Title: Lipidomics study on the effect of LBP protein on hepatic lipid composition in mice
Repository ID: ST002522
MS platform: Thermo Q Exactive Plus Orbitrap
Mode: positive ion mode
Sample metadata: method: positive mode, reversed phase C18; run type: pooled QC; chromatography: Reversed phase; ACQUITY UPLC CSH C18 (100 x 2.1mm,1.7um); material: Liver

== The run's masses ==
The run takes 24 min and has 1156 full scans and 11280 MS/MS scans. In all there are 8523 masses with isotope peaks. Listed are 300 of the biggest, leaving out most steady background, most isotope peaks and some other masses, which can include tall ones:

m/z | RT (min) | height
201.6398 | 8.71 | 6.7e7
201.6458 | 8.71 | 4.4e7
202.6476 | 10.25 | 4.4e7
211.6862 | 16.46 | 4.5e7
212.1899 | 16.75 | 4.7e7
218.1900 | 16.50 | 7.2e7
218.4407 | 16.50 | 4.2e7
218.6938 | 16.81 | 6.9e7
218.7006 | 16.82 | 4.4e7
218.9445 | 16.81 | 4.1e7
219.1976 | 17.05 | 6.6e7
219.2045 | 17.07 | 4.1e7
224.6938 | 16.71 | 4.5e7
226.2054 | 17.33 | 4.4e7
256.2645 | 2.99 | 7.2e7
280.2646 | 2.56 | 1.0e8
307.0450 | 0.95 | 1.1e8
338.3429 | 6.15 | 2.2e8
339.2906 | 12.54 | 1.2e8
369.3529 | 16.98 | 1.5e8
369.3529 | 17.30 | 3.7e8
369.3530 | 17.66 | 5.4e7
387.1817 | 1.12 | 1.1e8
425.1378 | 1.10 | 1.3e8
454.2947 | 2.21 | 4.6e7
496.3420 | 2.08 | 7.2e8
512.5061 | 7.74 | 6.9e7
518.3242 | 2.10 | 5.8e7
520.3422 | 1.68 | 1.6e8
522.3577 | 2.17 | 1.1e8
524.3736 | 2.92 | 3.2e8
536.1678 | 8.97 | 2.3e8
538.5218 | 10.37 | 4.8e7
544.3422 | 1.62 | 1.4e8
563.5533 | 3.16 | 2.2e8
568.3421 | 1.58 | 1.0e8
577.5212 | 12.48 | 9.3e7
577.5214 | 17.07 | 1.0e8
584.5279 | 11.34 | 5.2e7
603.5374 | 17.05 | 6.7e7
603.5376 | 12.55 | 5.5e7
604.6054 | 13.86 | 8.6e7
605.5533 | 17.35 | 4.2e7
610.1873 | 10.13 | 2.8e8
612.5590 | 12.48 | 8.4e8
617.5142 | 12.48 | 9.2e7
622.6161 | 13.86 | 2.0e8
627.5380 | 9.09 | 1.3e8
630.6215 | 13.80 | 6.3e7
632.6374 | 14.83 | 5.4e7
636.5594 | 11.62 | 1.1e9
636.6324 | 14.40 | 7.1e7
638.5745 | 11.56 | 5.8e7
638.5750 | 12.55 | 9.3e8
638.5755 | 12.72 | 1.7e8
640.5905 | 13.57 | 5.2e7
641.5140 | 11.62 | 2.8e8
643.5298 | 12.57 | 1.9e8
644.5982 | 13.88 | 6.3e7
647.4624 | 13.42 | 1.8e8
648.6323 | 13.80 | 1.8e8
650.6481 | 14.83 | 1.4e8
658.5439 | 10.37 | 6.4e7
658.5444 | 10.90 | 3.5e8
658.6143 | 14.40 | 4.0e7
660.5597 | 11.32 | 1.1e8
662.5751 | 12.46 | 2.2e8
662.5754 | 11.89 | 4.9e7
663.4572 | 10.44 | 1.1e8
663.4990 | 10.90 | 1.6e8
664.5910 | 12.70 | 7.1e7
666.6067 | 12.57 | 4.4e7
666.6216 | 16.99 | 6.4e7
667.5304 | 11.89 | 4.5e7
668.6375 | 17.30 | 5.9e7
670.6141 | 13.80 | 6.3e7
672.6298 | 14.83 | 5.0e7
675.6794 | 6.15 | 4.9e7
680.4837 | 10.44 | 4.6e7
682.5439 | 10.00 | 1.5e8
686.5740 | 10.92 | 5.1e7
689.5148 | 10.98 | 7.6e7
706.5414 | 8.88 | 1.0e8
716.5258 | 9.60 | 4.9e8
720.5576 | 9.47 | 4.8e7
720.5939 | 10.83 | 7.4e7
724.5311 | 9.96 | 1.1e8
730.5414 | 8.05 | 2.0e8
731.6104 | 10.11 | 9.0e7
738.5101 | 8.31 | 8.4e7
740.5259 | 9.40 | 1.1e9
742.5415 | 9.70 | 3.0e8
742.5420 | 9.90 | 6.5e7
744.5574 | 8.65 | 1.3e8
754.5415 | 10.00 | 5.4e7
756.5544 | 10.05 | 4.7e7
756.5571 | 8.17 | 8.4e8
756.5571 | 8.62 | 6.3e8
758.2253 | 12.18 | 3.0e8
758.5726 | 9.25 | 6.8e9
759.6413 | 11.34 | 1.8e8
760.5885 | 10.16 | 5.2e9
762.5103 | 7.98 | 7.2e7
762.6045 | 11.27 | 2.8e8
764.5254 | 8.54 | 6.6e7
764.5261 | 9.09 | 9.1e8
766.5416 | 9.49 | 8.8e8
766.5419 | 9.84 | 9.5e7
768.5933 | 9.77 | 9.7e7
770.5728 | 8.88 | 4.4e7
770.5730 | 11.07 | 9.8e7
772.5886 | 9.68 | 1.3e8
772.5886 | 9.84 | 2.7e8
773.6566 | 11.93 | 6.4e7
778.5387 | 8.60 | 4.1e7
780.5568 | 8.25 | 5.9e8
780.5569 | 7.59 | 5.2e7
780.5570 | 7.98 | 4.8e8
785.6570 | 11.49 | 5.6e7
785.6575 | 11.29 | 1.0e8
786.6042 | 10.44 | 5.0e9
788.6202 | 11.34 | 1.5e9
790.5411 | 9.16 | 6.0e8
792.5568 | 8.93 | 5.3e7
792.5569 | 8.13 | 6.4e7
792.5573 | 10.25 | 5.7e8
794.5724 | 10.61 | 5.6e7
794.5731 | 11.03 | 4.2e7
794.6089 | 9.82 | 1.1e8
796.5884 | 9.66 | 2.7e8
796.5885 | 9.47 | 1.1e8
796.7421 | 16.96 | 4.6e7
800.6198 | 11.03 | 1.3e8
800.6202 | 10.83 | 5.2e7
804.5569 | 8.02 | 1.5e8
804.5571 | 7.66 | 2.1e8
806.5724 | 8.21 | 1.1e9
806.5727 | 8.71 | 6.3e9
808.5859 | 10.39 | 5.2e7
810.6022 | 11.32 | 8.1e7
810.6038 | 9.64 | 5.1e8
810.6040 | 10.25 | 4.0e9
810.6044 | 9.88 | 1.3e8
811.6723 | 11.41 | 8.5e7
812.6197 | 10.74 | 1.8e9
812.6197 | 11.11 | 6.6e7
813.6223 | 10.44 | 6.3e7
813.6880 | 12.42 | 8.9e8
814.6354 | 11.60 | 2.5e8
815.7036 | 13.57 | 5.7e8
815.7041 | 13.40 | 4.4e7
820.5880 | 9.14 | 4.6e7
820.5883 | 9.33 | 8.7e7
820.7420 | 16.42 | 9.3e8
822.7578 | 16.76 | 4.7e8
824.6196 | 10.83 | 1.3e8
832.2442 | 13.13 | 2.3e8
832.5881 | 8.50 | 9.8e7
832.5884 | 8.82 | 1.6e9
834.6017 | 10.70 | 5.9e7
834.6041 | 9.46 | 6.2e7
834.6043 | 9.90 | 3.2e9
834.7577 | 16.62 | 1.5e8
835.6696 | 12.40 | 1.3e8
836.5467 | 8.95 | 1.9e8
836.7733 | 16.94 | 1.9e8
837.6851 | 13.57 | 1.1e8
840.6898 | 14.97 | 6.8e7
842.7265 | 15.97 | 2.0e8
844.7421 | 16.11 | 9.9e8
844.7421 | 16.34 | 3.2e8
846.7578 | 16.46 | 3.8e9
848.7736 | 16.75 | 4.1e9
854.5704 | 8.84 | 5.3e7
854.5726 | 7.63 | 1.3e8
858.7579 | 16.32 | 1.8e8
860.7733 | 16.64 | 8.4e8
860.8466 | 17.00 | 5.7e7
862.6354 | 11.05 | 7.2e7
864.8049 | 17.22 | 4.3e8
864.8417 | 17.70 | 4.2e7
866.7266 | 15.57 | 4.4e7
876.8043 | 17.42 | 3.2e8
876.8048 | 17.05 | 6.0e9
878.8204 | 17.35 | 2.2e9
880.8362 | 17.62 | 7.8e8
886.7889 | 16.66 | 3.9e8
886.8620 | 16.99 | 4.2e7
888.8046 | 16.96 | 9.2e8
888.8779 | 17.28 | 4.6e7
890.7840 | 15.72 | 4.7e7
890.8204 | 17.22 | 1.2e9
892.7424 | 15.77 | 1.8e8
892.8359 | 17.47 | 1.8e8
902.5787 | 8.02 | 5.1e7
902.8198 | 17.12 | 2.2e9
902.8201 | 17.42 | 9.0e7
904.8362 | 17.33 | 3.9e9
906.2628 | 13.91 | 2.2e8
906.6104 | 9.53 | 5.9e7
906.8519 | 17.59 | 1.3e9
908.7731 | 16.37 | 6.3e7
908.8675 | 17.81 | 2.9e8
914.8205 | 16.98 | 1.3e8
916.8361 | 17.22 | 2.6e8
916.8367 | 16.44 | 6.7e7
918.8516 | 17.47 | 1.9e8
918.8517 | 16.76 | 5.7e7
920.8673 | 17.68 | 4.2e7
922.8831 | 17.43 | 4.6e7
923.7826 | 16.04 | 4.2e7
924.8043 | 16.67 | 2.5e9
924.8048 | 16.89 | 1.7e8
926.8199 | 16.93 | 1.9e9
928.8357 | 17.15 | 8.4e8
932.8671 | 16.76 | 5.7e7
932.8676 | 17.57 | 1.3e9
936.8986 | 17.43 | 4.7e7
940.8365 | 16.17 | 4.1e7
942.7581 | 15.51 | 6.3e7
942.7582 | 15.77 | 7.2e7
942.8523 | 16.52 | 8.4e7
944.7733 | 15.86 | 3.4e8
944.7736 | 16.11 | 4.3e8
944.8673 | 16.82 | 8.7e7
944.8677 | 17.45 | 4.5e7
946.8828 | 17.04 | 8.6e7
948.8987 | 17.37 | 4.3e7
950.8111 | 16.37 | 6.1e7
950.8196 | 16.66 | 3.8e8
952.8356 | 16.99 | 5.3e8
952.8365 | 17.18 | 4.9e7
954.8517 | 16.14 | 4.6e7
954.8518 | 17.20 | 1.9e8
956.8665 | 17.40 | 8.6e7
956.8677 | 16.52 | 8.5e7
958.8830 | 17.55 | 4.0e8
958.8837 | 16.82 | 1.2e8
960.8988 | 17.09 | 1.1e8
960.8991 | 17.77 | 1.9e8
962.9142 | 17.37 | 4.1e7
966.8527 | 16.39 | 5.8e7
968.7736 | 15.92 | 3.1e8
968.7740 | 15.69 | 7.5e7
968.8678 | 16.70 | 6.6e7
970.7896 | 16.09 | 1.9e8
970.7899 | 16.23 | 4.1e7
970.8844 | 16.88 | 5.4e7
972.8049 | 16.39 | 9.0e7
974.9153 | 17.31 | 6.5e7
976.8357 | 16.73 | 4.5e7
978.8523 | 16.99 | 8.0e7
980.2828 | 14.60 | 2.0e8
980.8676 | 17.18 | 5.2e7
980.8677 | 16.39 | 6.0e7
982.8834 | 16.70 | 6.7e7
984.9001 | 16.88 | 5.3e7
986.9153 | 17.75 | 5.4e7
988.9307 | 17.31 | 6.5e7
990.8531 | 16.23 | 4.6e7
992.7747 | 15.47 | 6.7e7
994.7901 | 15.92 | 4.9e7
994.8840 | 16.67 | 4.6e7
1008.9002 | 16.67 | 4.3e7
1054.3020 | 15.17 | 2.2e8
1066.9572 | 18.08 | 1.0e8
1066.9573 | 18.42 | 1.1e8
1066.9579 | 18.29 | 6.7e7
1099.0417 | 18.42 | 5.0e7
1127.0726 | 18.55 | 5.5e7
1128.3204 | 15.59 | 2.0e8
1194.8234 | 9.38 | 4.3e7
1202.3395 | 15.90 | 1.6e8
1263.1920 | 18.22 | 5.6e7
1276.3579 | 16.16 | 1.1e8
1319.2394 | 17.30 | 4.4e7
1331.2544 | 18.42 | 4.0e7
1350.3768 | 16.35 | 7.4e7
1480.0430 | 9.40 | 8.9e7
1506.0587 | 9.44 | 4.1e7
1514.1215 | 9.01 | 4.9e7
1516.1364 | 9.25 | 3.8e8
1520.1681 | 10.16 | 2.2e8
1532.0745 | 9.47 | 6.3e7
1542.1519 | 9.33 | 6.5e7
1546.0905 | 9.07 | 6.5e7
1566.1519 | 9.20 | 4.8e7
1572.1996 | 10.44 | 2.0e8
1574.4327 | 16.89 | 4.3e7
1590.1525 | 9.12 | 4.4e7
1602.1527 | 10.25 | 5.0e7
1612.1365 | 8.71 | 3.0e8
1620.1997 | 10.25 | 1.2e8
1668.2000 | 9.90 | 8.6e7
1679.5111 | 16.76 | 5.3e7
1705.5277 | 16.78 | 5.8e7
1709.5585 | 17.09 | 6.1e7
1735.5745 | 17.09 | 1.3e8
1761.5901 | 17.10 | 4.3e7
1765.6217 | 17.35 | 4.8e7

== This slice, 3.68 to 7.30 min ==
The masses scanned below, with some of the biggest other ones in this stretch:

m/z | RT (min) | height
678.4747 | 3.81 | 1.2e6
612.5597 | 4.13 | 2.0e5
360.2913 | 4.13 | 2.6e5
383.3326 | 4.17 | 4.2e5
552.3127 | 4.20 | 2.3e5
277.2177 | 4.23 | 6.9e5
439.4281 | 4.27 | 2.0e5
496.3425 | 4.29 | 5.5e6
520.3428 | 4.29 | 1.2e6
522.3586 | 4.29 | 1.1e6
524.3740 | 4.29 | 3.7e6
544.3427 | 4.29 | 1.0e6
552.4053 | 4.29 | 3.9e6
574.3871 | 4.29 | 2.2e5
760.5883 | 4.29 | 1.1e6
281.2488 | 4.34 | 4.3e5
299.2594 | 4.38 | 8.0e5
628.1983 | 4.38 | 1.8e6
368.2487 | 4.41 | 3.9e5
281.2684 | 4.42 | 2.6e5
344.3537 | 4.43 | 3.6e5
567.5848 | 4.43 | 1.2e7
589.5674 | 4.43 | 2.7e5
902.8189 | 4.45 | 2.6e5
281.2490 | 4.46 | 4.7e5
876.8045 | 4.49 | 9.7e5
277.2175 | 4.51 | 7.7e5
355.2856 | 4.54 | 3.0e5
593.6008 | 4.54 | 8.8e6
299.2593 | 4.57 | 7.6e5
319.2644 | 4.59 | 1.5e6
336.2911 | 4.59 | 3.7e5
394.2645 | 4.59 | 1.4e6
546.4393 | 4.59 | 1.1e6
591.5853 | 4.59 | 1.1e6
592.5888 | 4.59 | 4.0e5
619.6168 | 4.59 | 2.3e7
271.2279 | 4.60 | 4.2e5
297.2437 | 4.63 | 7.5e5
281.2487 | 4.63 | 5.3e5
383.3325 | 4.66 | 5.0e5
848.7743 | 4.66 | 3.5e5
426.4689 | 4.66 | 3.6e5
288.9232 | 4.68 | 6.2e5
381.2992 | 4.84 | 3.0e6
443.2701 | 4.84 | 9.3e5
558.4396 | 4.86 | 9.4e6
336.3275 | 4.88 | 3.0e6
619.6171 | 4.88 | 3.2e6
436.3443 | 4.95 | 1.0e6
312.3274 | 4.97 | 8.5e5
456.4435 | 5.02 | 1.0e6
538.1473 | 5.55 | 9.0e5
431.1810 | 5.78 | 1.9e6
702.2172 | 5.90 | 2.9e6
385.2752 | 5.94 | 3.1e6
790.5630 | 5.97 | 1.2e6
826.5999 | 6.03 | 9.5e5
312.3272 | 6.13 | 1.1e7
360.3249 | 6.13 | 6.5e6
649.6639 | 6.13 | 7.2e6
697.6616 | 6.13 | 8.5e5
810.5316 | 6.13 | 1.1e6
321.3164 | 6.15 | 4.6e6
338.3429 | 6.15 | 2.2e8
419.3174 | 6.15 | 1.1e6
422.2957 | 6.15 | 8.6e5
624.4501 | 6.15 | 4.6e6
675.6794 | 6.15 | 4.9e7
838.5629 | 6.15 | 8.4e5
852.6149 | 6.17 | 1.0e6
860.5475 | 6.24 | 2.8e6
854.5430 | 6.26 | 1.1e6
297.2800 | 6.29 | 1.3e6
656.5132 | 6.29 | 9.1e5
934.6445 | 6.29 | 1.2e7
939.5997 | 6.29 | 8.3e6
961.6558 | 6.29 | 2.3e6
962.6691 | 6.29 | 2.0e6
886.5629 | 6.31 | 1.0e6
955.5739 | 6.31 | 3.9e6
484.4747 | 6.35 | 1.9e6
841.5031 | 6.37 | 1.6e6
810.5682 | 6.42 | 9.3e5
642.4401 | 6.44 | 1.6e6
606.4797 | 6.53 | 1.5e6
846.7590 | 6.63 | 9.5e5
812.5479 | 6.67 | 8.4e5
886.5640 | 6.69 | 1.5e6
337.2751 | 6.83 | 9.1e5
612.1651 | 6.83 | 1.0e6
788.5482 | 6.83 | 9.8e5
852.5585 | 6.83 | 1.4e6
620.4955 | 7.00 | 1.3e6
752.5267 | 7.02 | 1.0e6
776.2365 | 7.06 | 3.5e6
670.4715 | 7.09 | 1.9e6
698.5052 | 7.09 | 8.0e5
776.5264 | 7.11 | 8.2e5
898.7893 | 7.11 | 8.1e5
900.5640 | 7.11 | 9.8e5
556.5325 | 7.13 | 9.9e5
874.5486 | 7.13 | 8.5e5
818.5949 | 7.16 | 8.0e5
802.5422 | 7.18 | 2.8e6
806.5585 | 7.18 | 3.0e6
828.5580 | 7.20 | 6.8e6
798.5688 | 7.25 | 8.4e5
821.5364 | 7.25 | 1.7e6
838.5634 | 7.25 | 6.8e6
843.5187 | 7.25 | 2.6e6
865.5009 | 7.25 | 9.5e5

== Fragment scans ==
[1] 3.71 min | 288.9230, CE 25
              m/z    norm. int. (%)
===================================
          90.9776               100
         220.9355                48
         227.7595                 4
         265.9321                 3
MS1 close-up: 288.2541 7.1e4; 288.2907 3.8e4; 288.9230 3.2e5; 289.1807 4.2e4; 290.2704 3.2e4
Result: Reads as inorganic or metal-containing ion. Estimated probability 0.65.

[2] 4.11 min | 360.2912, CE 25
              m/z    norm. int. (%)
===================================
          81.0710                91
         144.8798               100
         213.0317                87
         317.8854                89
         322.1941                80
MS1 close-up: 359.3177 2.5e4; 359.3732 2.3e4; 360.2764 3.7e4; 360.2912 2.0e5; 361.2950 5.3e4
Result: Ion formula probably C23H38NO2+. Some main peaks are unassigned, so the spectrum may be mixed.

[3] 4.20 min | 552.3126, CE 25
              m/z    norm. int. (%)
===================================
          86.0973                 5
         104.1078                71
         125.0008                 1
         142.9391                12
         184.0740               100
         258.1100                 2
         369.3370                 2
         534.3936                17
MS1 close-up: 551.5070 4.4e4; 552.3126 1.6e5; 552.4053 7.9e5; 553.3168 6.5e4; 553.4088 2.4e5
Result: Fragments with one fitting formula: 104.1078 C5H14NO+, 86.0973 C5H12N+. Possible markers: 104.1078 (choline). Formula: undetermined. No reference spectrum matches. The spectrum may be mixed.

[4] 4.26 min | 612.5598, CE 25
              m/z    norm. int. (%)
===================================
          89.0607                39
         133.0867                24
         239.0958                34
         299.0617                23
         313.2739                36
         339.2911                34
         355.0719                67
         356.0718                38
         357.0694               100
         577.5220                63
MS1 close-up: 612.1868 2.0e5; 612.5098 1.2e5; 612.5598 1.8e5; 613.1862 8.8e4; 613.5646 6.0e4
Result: Composition C37H74NO5+; not identified further. Some main peaks are unassigned, so the spectrum may be mixed. The spectrum may be mixed.

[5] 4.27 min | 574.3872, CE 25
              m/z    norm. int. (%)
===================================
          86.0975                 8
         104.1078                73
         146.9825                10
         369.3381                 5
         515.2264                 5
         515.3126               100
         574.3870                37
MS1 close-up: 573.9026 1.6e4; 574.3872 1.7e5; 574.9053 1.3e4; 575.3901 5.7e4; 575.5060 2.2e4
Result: C28H58NNaO7P+; most likely C28H58NO7P as [M+Na]+. No structure assigned.

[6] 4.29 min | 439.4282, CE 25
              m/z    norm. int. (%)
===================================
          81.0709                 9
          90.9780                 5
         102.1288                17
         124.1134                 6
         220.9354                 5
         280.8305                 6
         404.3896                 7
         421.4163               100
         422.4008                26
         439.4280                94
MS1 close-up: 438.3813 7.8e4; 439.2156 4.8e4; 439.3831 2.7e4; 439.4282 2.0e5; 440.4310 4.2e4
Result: Composition C27H55N2O2+; not identified further. A better scan would help confirm this.

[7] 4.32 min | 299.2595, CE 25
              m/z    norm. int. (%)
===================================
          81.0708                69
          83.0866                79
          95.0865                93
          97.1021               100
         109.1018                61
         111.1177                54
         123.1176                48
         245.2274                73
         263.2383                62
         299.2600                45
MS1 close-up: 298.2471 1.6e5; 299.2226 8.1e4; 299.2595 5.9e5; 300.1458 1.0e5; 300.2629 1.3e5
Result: Composition C18H35O3+; not identified further. Estimated probability 1.00.
Peak assignments:
299.2600: C18H35O3+ precursor
263.2383: C18H31O+ loss of 2 H2O
245.2274: C18H29+ loss of 3 H2O
123.1176: C9H15+ loss of C9H20O3
111.1177: C8H15+ loss of C10H20O3
109.1018: C8H13+ loss of C10H22O3
97.1021: C7H13+
95.0865: C7H11+
83.0866: C6H11+
81.0708: C6H9+

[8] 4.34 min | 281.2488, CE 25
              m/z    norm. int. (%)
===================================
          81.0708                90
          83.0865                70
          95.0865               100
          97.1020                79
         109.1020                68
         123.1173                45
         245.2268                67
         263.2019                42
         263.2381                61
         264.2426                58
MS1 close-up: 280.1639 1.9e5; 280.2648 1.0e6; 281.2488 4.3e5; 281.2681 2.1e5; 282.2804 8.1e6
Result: Composition C18H33O2+; not identified further. Estimated probability 1.00.
Peak assignments:
263.2381: C18H31O+ loss of H2O
123.1173: C9H15+ loss of C9H18O2
109.1020: C8H13+ loss of C10H20O2
97.1020: C7H13+ loss of C11H20O2
95.0865: C7H11+ loss of C11H22O2
83.0865: C6H11+ loss of C12H22O2
81.0708: C6H9+

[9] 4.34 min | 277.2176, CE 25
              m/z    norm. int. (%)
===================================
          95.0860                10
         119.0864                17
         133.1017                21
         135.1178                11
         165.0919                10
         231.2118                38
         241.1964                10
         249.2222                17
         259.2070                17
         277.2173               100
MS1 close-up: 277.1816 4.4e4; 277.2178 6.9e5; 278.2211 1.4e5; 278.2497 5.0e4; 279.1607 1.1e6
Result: Composition C18H29O2+; not identified further. Estimated probability 1.00.
Peak assignments:
277.2173: C18H29O2+ precursor
259.2070: C18H27O+ loss of H2O
241.1964: C18H25+ loss of 2 H2O
231.2118: C17H27+ loss of CH2O2
165.0919: C10H13O2+ loss of C8H16
135.1178: C10H15+ loss of C8H14O2
133.1017: C10H13+ loss of C8H16O2
119.0864: C9H11+ loss of C9H18O2
95.0860: C7H11+ loss of C11H18O2

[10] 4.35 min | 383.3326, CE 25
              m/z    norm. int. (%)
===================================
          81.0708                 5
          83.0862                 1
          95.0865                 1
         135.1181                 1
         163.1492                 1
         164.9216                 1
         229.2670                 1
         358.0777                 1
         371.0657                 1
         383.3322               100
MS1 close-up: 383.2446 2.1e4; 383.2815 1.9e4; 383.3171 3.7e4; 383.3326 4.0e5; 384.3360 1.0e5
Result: Composition C27H43O+; not identified further. Estimated probability 0.91.
Candidates for C27H42O [M+H]+, with the chance of each:
3,5-cholestadien-7-one, CC(C)CCCC(C)C1CCC2C3C(=O)C=C4C=CCCC4(C)C3CCC12C: 0.38
CC(C)CCCC(C)C1CCC2C3C(C=O)=C4C=CCCC4(C)C3CCC12C: 0.08
CC(C)CCCC(C)C1CCC2C3CCC4=CC(=O)C=CC4(C)C3CCC12C: 0.07
CC(C)CCCC(C)C1CCC2C3CC=C4C(=O)C=CCC4(C)C3CCC12C: 0.05
none of these: 0.42
Peak assignments:
383.3322: C27H43O+ precursor
163.1492: C12H19+
135.1181: C10H15+
95.0865: C7H11+
83.0862: C6H11+
81.0708: C6H9+

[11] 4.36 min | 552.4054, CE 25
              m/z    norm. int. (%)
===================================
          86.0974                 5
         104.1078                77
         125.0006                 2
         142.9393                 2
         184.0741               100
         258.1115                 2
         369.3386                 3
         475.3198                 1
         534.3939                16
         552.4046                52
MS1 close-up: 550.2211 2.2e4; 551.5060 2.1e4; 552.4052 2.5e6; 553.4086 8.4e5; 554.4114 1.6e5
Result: Elutes with scan 5, and together they fit one molecule, C28H58NO7P, as [M+Na]+ there and [M+H]+ here. Fragments are those of a lysophosphatidylcholine. Mass fits LPC 20:0, C28H58NO7P, as [M+H]+. The spectrum gives chain length, not branching or attachment site.
Peak assignments:
552.4046: C28H59NO7P+ precursor
184.0741: C5H15NO4P+
104.1078: C5H14NO+
86.0974: C5H12N+

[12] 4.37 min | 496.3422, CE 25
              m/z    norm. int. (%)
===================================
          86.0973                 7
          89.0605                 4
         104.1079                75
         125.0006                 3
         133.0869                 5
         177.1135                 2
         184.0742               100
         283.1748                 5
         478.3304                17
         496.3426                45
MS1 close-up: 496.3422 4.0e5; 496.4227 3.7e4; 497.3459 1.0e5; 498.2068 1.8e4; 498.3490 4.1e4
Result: [M+H]+ of LPC 16:0, C24H50NO7P (rule-based lipid annotation).
Peak assignments:
496.3426: C24H51NO7P+ precursor
184.0742: C5H15NO4P+
104.1079: C5H14NO+
86.0973: C5H12N+

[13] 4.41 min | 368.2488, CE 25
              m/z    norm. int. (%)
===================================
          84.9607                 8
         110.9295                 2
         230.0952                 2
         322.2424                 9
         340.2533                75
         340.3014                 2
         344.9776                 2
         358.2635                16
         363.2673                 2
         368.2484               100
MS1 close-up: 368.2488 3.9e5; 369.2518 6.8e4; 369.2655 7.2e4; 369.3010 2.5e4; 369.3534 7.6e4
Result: Candidate ion formulas, none certain: C19H35N3O2P+ 0.42. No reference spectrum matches.

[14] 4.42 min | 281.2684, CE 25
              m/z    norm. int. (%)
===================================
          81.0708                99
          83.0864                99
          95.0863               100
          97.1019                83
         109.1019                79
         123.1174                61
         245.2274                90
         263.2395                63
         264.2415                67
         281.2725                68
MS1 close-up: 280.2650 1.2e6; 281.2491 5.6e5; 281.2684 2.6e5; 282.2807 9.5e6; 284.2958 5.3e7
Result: Composition C18H34NO+; not identified further. What was isolated is the M+1 isotope of that ion. Estimated probability 0.98. The spectrum may be mixed.

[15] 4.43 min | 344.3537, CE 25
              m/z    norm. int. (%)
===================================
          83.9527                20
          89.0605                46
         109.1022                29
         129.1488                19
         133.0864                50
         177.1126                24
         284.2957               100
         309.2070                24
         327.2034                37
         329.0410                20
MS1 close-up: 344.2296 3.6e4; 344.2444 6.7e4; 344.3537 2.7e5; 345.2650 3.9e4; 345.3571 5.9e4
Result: Composition C21H46NO2+; not identified further. Some main peaks are unassigned, so the spectrum may be mixed.

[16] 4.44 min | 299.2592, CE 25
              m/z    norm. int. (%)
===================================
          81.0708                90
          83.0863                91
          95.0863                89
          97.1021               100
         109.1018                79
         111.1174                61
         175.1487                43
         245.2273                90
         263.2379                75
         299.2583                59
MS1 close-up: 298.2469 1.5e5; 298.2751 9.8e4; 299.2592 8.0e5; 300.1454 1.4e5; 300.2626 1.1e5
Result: Level 3: related to FA 18:2, with +H2O (+18.0106 Da). Ion formula C18H35O3+. Most simply water added: a hydrated form, or a less dehydrated ion of the same compound, position undetermined. The link is tentative.
Peak assignments:
299.2583: C18H35O3+ precursor
111.1174: C8H15+ loss of C10H20O3
109.1018: C8H13+ loss of C10H22O3
97.1021: C7H13+
95.0863: C7H11+
83.0863: C6H11+
81.0708: C6H9+

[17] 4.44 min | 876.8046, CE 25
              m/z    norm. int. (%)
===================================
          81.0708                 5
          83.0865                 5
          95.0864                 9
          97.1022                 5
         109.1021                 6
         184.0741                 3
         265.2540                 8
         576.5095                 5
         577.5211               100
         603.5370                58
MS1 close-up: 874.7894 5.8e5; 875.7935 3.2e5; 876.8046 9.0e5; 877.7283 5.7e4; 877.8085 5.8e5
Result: Level 3: TG 52:2 | C55H102O6 | [M+NH4]+.
Peak assignments:
265.2540: C18H33O+
109.1021: C8H13+
97.1022: C7H13+
95.0864: C7H11+
83.0865: C6H11+
81.0708: C6H9+

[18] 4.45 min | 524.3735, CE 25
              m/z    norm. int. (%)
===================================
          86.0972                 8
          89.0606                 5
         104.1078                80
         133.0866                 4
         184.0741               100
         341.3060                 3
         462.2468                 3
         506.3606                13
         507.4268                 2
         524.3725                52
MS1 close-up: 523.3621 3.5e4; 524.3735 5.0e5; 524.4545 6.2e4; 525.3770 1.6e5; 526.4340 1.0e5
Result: LPC 18:0, C26H54NO7P, [M+H]+; lysophosphatidylcholine by its class-specific fragments.
Peak assignments:
524.3725: C26H55NO7P+ precursor
184.0741: C5H15NO4P+
104.1078: C5H14NO+
86.0972: C5H12N+

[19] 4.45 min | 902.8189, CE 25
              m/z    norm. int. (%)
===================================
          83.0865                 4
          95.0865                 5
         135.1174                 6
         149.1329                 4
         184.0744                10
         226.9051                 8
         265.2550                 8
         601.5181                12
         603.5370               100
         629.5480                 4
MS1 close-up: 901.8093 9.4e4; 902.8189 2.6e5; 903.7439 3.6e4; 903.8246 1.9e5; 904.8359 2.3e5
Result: Lipid: TG 54:3 (C57H104O6, [M+NH4]+).
Peak assignments:
265.2550: C18H33O+
135.1174: C10H15+
95.0865: C7H11+

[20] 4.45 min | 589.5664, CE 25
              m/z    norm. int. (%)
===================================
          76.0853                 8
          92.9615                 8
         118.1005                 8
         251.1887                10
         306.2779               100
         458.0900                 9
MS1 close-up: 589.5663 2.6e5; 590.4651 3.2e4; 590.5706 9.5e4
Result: Composition C36H74N2NaO2+; not identified further. Another ion of the same compound would help confirm this.

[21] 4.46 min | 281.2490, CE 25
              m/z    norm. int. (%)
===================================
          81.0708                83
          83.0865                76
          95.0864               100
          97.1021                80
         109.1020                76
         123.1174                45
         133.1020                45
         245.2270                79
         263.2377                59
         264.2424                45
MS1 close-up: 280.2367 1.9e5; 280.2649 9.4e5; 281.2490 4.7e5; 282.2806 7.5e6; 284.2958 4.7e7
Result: Composition C18H33O2+; not identified further. Estimated probability 1.00. Likely class: Fatty Acyls.
Peak assignments:
133.1020: C10H13+
123.1174: C9H15+ loss of C9H18O2
109.1020: C8H13+ loss of C10H20O2
97.1021: C7H13+ loss of C11H20O2
95.0864: C7H11+ loss of C11H22O2
83.0865: C6H11+ loss of C12H22O2
81.0708: C6H9+

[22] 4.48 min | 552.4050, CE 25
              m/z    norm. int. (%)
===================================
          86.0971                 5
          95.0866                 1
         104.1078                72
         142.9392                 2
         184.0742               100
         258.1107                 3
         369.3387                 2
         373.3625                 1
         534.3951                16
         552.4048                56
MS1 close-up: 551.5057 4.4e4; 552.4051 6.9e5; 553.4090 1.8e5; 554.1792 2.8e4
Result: This mass peaks at the same time as that of scan 5, and the two masses fit one molecule, C28H58NO7P, as [M+Na]+ there and [M+H]+ here. LPC 20:0, C28H58NO7P, [M+H]+; lysophosphatidylcholine by its class-specific fragments.
Peak assignments:
552.4048: C28H59NO7P+ precursor
534.3951: C28H57NO6P+ loss of H2O
184.0742: C5H15NO4P+
104.1078: C5H14NO+
86.0971: C5H12N+

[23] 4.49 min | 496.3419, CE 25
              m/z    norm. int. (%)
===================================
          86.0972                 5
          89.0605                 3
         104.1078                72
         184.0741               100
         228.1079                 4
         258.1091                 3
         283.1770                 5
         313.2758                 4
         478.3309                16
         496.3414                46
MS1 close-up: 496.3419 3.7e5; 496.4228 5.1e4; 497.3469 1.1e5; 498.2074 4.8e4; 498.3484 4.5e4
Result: Lipid: LPC 16:0 (C24H50NO7P, [M+H]+).
Peak assignments:
496.3414: C24H51NO7P+ precursor
184.0741: C5H15NO4P+
104.1078: C5H14NO+
86.0972: C5H12N+

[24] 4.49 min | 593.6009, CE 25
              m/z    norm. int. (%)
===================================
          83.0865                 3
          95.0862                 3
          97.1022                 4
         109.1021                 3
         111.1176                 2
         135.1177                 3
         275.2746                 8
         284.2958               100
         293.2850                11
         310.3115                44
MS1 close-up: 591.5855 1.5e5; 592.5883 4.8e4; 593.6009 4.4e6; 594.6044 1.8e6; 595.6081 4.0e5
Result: Ion formula probably C38H77N2O2+.

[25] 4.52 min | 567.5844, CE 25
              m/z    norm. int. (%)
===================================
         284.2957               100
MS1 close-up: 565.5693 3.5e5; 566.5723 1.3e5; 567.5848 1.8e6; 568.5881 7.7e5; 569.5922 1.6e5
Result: Composition C36H75N2O2+; not identified further. A better scan would help confirm this.

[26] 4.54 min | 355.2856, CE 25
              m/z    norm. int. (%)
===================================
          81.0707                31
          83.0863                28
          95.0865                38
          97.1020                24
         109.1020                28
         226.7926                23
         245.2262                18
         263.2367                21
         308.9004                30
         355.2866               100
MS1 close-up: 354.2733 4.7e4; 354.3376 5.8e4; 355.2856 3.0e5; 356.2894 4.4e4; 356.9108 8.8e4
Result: Composition C21H39O4+; not identified further. Estimated probability 0.99.
Peak assignments:
355.2866: C21H39O4+ precursor
109.1020: C8H13+
97.1020: C7H13+
95.0865: C7H11+
83.0863: C6H11+
81.0707: C6H9+

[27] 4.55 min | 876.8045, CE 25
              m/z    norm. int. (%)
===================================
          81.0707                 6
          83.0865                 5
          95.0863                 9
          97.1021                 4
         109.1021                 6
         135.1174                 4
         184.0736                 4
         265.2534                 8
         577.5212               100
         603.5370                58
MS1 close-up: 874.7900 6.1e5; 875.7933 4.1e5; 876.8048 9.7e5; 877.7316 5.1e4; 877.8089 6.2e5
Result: [M+NH4]+ of TG 52:2, C55H102O6 (rule-based lipid annotation).
Peak assignments:
109.1021: C8H13+
97.1021: C7H13+
95.0863: C7H11+
83.0865: C6H11+
81.0707: C6H9+

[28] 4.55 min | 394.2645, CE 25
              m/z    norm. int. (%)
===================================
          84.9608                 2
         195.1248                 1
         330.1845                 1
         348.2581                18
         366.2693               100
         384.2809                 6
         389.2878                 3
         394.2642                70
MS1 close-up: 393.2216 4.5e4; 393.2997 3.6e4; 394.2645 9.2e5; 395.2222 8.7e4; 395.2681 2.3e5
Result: Candidate ion formulas, none certain: C19H40NO5S+ 0.81. If right, neutral C19H39NO5S, [M+H]+. Assuming C19H40NO5S+: peaks explained: 366.2693 C18H40NO4S+, 348.2581 C18H38NO3S+. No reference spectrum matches.

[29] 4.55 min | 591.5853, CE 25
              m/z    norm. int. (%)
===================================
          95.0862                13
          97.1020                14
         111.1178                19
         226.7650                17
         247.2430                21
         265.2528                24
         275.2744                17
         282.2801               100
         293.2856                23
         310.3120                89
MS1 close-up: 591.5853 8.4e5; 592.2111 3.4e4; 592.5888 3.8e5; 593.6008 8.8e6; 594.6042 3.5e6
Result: Ion formula probably C38H75N2O2+. Estimated probability 0.68.
Peak assignments:
310.3120: C20H40NO+
293.2856: C20H37O+
111.1178: C8H15+
97.1020: C7H13+
95.0862: C7H11+

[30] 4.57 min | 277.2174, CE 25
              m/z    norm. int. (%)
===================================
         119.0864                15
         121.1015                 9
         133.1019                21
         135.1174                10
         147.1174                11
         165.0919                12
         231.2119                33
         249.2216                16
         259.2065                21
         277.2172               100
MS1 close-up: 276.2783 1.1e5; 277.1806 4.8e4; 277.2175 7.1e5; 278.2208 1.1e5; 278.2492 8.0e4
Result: Composition C18H29O2+; not identified further. Possibly formed in the source. Estimated probability 1.00.
Peak assignments:
277.2172: C18H29O2+ precursor
231.2119: C17H27+ loss of CH2O2
165.0919: C10H13O2+ loss of C8H16
147.1174: C11H15+ loss of C7H14O2
135.1174: C10H15+ loss of C8H14O2
133.1019: C10H13+ loss of C8H16O2
119.0864: C9H11+ loss of C9H18O2

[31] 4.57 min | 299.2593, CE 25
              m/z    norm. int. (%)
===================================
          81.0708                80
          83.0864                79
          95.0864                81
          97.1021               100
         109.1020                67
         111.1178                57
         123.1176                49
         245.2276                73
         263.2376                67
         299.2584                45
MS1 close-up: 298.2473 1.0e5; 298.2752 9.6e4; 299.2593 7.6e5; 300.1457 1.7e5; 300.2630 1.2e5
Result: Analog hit: FA 18:2 | [M+H]+ | delta +18.0106 | +H2O. Ion formula C18H35O3+. Likely change: water added: a hydrated form, or a less dehydrated ion of the same compound. The formula is firmer than the structure.
Peak assignments:
299.2584: C18H35O3+ precursor
245.2276: C18H29+ loss of 3 H2O
123.1176: C9H15+ loss of C9H20O3
111.1178: C8H15+ loss of C10H20O3
109.1020: C8H13+ loss of C10H22O3
97.1021: C7H13+
95.0864: C7H11+
83.0864: C6H11+
81.0708: C6H9+

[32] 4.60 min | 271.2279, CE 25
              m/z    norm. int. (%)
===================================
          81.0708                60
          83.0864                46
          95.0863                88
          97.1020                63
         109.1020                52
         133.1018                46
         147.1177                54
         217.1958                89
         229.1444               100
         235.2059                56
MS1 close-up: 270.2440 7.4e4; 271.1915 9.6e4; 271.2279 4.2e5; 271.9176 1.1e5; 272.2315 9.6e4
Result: Composition C16H31O3+; not identified further. Estimated probability 1.00.
Peak assignments:
147.1177: C11H15+
133.1018: C10H13+
109.1020: C8H13+ loss of C8H18O3
97.1020: C7H13+ loss of C9H18O3
95.0863: C7H11+ loss of C9H20O3
83.0864: C6H11+ loss of C10H20O3
81.0708: C6H9+ loss of C10H22O3

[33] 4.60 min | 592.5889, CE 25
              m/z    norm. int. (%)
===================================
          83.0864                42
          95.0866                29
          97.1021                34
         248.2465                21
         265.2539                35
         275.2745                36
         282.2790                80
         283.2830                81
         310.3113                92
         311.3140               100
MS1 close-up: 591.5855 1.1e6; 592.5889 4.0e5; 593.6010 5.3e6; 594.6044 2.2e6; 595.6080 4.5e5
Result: Fragments with one fitting formula: 97.1021 C7H13+, 95.0866 C7H11+, 83.0864 C6H11+. Formula: undetermined. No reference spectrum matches.

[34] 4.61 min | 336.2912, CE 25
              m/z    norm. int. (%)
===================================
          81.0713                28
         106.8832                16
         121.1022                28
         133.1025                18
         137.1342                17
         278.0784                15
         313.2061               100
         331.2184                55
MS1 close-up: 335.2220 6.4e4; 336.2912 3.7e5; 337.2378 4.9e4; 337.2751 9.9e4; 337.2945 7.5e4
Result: Composition C21H38NO2+; not identified further. Some main peaks are unassigned, so the spectrum may be mixed.

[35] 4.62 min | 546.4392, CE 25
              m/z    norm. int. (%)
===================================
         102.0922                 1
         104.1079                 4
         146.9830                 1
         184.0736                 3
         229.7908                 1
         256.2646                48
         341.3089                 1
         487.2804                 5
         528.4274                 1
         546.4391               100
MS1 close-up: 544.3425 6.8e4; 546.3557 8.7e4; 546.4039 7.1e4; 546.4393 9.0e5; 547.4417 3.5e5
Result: Level 4: C30H59NO7 | [M+H]+.
Peak assignments:
546.4391: C30H60NO7+ precursor
256.2646: C16H34NO+
104.1079: C5H14NO+

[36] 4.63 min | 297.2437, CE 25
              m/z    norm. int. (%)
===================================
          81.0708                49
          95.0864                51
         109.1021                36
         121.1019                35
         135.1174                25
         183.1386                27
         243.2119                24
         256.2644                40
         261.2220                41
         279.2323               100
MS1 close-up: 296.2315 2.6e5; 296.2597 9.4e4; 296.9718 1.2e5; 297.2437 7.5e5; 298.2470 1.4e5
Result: Composition C18H33O3+; not identified further. Estimated probability 1.00.
Peak assignments:
243.2119: C18H27+ loss of 3 H2O
183.1386: C11H19O2+ loss of C7H14O
135.1174: C10H15+ loss of C8H18O3
109.1021: C8H13+ loss of C10H20O3
95.0864: C7H11+
81.0708: C6H9+

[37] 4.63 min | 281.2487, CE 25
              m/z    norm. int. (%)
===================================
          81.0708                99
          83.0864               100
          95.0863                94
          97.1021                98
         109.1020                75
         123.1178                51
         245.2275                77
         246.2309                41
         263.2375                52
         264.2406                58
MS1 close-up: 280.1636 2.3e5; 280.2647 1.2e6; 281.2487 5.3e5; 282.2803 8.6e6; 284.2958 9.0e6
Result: Composition C18H33O2+; not identified further. Estimated probability 1.00. Likely class: Fatty Acyls.
Peak assignments:
245.2275: C18H29+ loss of 2 H2O
123.1178: C9H15+ loss of C9H18O2
109.1020: C8H13+ loss of C10H20O2
97.1021: C7H13+ loss of C11H20O2
95.0863: C7H11+ loss of C11H22O2
83.0864: C6H11+ loss of C12H22O2
81.0708: C6H9+

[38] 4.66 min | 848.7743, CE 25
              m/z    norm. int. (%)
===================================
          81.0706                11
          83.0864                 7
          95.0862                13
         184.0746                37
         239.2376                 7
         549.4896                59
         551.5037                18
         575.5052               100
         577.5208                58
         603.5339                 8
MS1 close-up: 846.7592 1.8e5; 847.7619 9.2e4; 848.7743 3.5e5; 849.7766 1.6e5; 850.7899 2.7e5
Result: Level 3: TG 50:2 | C53H98O6 | [M+NH4]+.
Peak assignments:
95.0862: C7H11+
83.0864: C6H11+
81.0706: C6H9+

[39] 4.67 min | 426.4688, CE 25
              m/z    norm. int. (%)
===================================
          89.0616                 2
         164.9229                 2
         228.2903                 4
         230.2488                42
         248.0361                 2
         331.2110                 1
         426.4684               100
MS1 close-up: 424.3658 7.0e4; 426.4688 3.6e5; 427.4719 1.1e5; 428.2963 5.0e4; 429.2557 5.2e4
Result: Composition C28H60NO+; not identified further. Estimated probability 0.93.
Candidates for C28H59NO [M+H]+, with the chance of each:
N,N-di(tetradecyl)hydroxylamine, CCCCCCCCCCCCCCN(O)CCCCCCCCCCCCCC: 0.09
N-tetradecyltetradecan-1-amine oxide, CCCCCCCCCCCCCC[NH+]([O-])CCCCCCCCCCCCCC: 0.05
2-[dodecyl(tetradecyl)amino]ethanol, CCCCCCCCCCCCCCN(CCO)CCCCCCCCCCCC: 0.04
none of these: 0.82
Peak assignments:
426.4684: C28H60NO+ precursor
230.2488: C14H32NO+ loss of C14H28

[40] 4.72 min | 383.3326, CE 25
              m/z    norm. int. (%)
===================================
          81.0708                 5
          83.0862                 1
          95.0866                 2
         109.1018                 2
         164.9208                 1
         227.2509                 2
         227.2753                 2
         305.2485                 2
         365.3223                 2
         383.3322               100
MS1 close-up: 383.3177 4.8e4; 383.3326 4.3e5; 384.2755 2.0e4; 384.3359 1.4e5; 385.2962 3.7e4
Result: Composition C27H43O+; not identified further. Estimated probability 0.98.
Candidates, with the chance of each:
3,5-cholestadien-7-one, CC(C)CCCC(C)C1CCC2C3C(=O)C=C4C=CCCC4(C)C3CCC12C as [M+H]+: 0.18
CC(C)CCCC(C)C1CCC2C3C(C=O)=C4C=CCCC4(C)C3CCC12C as [M+H]+: 0.08
7-Oxocholesterol, CC(C)CCCC(C)C1CCC2C3C(=O)C=C4CC(O)CCC4(C)C3CCC12C as [M+H-H2O]+: 0.05
none of these: 0.69
Peak assignments:
383.3322: C27H43O+ precursor
365.3223: C27H41+ loss of H2O
227.2753: C16H35+ loss of C11H8O
109.1018: C8H13+
95.0866: C7H11+
83.0862: C6H11+
81.0708: C6H9+

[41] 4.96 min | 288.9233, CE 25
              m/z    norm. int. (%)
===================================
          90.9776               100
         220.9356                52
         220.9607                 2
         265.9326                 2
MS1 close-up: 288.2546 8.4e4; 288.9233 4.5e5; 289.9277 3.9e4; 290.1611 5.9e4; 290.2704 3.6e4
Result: Reads as inorganic or metal-containing ion. Estimated probability 0.65.

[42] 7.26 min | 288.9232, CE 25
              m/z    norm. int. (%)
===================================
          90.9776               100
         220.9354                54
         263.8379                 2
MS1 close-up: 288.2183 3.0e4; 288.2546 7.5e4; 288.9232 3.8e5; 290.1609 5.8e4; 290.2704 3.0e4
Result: Reads as inorganic or metal-containing ion. A better scan would help confirm this. Estimated probability 0.78.

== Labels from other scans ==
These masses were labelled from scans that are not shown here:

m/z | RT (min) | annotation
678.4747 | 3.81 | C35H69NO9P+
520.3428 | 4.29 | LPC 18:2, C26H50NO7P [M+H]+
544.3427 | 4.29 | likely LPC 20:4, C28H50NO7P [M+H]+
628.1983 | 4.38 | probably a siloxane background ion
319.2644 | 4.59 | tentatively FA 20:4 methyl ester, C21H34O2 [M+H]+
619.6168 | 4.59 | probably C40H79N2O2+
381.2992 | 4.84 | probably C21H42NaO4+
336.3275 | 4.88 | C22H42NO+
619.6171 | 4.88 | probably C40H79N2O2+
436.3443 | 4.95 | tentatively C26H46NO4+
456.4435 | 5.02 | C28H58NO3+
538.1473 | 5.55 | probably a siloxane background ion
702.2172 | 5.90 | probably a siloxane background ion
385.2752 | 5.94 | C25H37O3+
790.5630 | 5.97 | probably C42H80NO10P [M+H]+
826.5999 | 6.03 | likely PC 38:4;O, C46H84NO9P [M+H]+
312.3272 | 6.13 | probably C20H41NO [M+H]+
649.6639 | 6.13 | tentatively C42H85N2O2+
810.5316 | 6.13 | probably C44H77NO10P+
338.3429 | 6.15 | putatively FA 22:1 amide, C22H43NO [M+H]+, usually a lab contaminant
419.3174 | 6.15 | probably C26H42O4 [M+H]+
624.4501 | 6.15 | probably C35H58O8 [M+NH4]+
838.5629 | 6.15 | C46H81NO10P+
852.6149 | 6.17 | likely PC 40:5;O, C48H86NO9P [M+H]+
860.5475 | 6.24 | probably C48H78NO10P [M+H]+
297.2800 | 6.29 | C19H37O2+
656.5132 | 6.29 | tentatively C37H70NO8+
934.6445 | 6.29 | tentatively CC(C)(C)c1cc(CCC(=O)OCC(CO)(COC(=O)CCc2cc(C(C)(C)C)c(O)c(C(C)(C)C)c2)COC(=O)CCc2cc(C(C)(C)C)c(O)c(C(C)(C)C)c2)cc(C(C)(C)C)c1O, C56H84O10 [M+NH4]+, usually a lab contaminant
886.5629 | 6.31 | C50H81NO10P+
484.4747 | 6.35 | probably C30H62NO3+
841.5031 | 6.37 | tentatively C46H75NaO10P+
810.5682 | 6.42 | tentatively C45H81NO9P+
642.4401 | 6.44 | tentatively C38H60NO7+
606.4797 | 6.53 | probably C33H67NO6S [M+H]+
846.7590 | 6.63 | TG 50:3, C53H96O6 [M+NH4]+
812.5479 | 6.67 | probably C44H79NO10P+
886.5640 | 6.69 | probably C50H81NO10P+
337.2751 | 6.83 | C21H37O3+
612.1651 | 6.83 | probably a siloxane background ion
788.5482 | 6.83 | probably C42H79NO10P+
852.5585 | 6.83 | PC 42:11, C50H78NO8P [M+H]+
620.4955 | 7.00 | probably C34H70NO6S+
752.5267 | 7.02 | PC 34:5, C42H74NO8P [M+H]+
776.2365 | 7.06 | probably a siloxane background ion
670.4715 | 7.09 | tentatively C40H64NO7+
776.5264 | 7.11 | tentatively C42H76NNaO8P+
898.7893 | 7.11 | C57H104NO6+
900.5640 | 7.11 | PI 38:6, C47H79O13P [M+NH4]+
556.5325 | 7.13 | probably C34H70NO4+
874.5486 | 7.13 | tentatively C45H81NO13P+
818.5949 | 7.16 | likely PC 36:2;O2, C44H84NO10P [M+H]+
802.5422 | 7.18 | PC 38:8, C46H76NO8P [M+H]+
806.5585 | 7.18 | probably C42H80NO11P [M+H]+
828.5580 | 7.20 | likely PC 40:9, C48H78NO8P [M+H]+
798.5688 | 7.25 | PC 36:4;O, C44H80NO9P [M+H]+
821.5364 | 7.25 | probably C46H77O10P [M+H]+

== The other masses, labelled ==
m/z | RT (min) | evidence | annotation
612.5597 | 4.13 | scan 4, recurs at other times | probably C37H74NO5+ (the spectrum may be mixed) (perhaps background, or a peak's tail)
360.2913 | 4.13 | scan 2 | tentatively C23H38NO2+ (the spectrum may be mixed)
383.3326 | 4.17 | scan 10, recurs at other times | C27H43O+ (perhaps background, or a peak's tail)
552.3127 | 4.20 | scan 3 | unlabelled
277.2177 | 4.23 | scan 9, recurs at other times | C18H29O2+ (perhaps background, or a peak's tail)
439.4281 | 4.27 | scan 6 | probably C27H55N2O2+
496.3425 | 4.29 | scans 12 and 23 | LPC 16:0, C24H50NO7P [M+H]+
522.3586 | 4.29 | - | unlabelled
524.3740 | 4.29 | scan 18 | LPC 18:0, C26H54NO7P [M+H]+
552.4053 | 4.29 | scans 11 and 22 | LPC 20:0, C28H58NO7P [M+H]+
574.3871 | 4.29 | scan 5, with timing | probably [M+Na]+ of the molecule that gives 552.4053 (LPC 20:0)
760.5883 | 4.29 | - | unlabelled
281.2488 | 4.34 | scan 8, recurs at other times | C18H33O2+ (perhaps background, or a peak's tail)
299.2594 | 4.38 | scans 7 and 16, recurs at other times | C18H35O3+ (perhaps background, or a peak's tail)
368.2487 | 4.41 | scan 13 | unlabelled
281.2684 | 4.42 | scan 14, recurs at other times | perhaps an isotope peak of C18H34NO+ (perhaps background, or a peak's tail)
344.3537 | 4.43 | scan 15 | probably C21H46NO2+ (the spectrum may be mixed)
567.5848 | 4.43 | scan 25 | probably C36H75N2O2+
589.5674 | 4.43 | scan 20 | probably C36H74N2NaO2+
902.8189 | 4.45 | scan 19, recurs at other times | TG 54:3, C57H104O6 [M+NH4]+ (perhaps background, or a peak's tail)
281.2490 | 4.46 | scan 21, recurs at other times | C18H33O2+ (perhaps background, or a peak's tail)
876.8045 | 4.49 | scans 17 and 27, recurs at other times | TG 52:2, C55H102O6 [M+NH4]+ (perhaps background, or a peak's tail)
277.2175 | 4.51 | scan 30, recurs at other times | C18H29O2+ (perhaps background, or a peak's tail)
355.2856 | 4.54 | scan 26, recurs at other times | C21H39O4+ (perhaps background, or a peak's tail)
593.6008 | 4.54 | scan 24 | tentatively C38H77N2O2+
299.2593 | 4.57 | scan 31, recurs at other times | C18H35O3+ (perhaps background, or a peak's tail)
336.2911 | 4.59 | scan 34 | probably C21H38NO2+ (the spectrum may be mixed)
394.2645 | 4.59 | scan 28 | unlabelled
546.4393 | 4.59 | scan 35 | probably C30H59NO7 [M+H]+
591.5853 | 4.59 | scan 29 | tentatively C38H75N2O2+
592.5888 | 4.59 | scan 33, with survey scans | probably an isotope peak of 591.5853
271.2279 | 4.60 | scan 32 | C16H31O3+
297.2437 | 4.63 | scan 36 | C18H33O3+
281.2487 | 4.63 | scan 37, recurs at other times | C18H33O2+ (perhaps background, or a peak's tail)
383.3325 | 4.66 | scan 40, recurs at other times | C27H43O+ (perhaps background, or a peak's tail)
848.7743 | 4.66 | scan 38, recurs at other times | TG 50:2, C53H98O6 [M+NH4]+ (perhaps background, or a peak's tail)
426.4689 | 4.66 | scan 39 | C28H60NO+
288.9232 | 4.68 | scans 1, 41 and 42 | probably an inorganic or metal-containing ion
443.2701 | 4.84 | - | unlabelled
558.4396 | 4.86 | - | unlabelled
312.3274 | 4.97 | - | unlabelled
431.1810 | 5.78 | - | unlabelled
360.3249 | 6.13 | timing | probably [M+Na]+ of the molecule that gives 338.3429 (putatively FA 22:1 amide), usually a lab contaminant
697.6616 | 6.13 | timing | probably [2M+Na]+ of the molecule that gives 338.3429 (putatively FA 22:1 amide), usually a lab contaminant
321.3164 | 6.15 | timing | probably [M+H-NH3]+ of the molecule that gives 338.3429 (putatively FA 22:1 amide), usually a lab contaminant
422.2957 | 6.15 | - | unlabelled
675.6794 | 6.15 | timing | probably [2M+H]+ of the molecule that gives 338.3429 (putatively FA 22:1 amide), usually a lab contaminant
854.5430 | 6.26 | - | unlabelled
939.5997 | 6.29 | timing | probably [M+Na]+ of the molecule that gives 934.6445 (C56H84O10), usually a lab contaminant
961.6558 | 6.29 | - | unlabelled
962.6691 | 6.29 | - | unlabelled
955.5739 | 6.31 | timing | probably [M+K]+ of the molecule that gives 934.6445 (C56H84O10), usually a lab contaminant
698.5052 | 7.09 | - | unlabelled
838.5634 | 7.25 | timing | probably [M+NH4]+ of the molecule that gives 821.5364 (C46H77O10P)
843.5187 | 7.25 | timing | probably [M+Na]+ of the molecule that gives 821.5364 (C46H77O10P)
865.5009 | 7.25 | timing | probably [M+2Na-H]+ of the molecule that gives 821.5364 (C46H77O10P)

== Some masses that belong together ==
- At 4.29 min, 2 masses probably come from one molecule, LPC 20:0 (C28H58NO7P): 552.4053 [M+H]+ and 574.3871 [M+Na]+.
- At 6.15 min, 5 masses probably come from one molecule, putatively FA 22:1 amide (C22H43NO), usually a lab contaminant: 338.3429 [M+H]+, 360.3249 [M+Na]+, 675.6794 [2M+H]+, 697.6616 [2M+Na]+ and 321.3164 [M+H-NH3]+.
- At 6.29 min, 3 masses probably come from one molecule, tentatively CC(C)(C)c1cc(CCC(=O)OCC(CO)(COC(=O)CCc2cc(C(C)(C)C)c(O)c(C(C)(C)C)c2)COC(=O)CCc2cc(C(C)(C)C)c(O)c(C(C)(C)C)c2)cc(C(C)(C)C)c1O (C56H84O10), usually a lab contaminant: 934.6445 [M+NH4]+, 939.5997 [M+Na]+ and 955.5739 [M+K]+.
- At 7.25 min, 4 masses probably come from one molecule, C46H77O10P: 821.5364 [M+H]+, 843.5187 [M+Na]+, 838.5634 [M+NH4]+ and 865.5009 [M+2Na-H]+.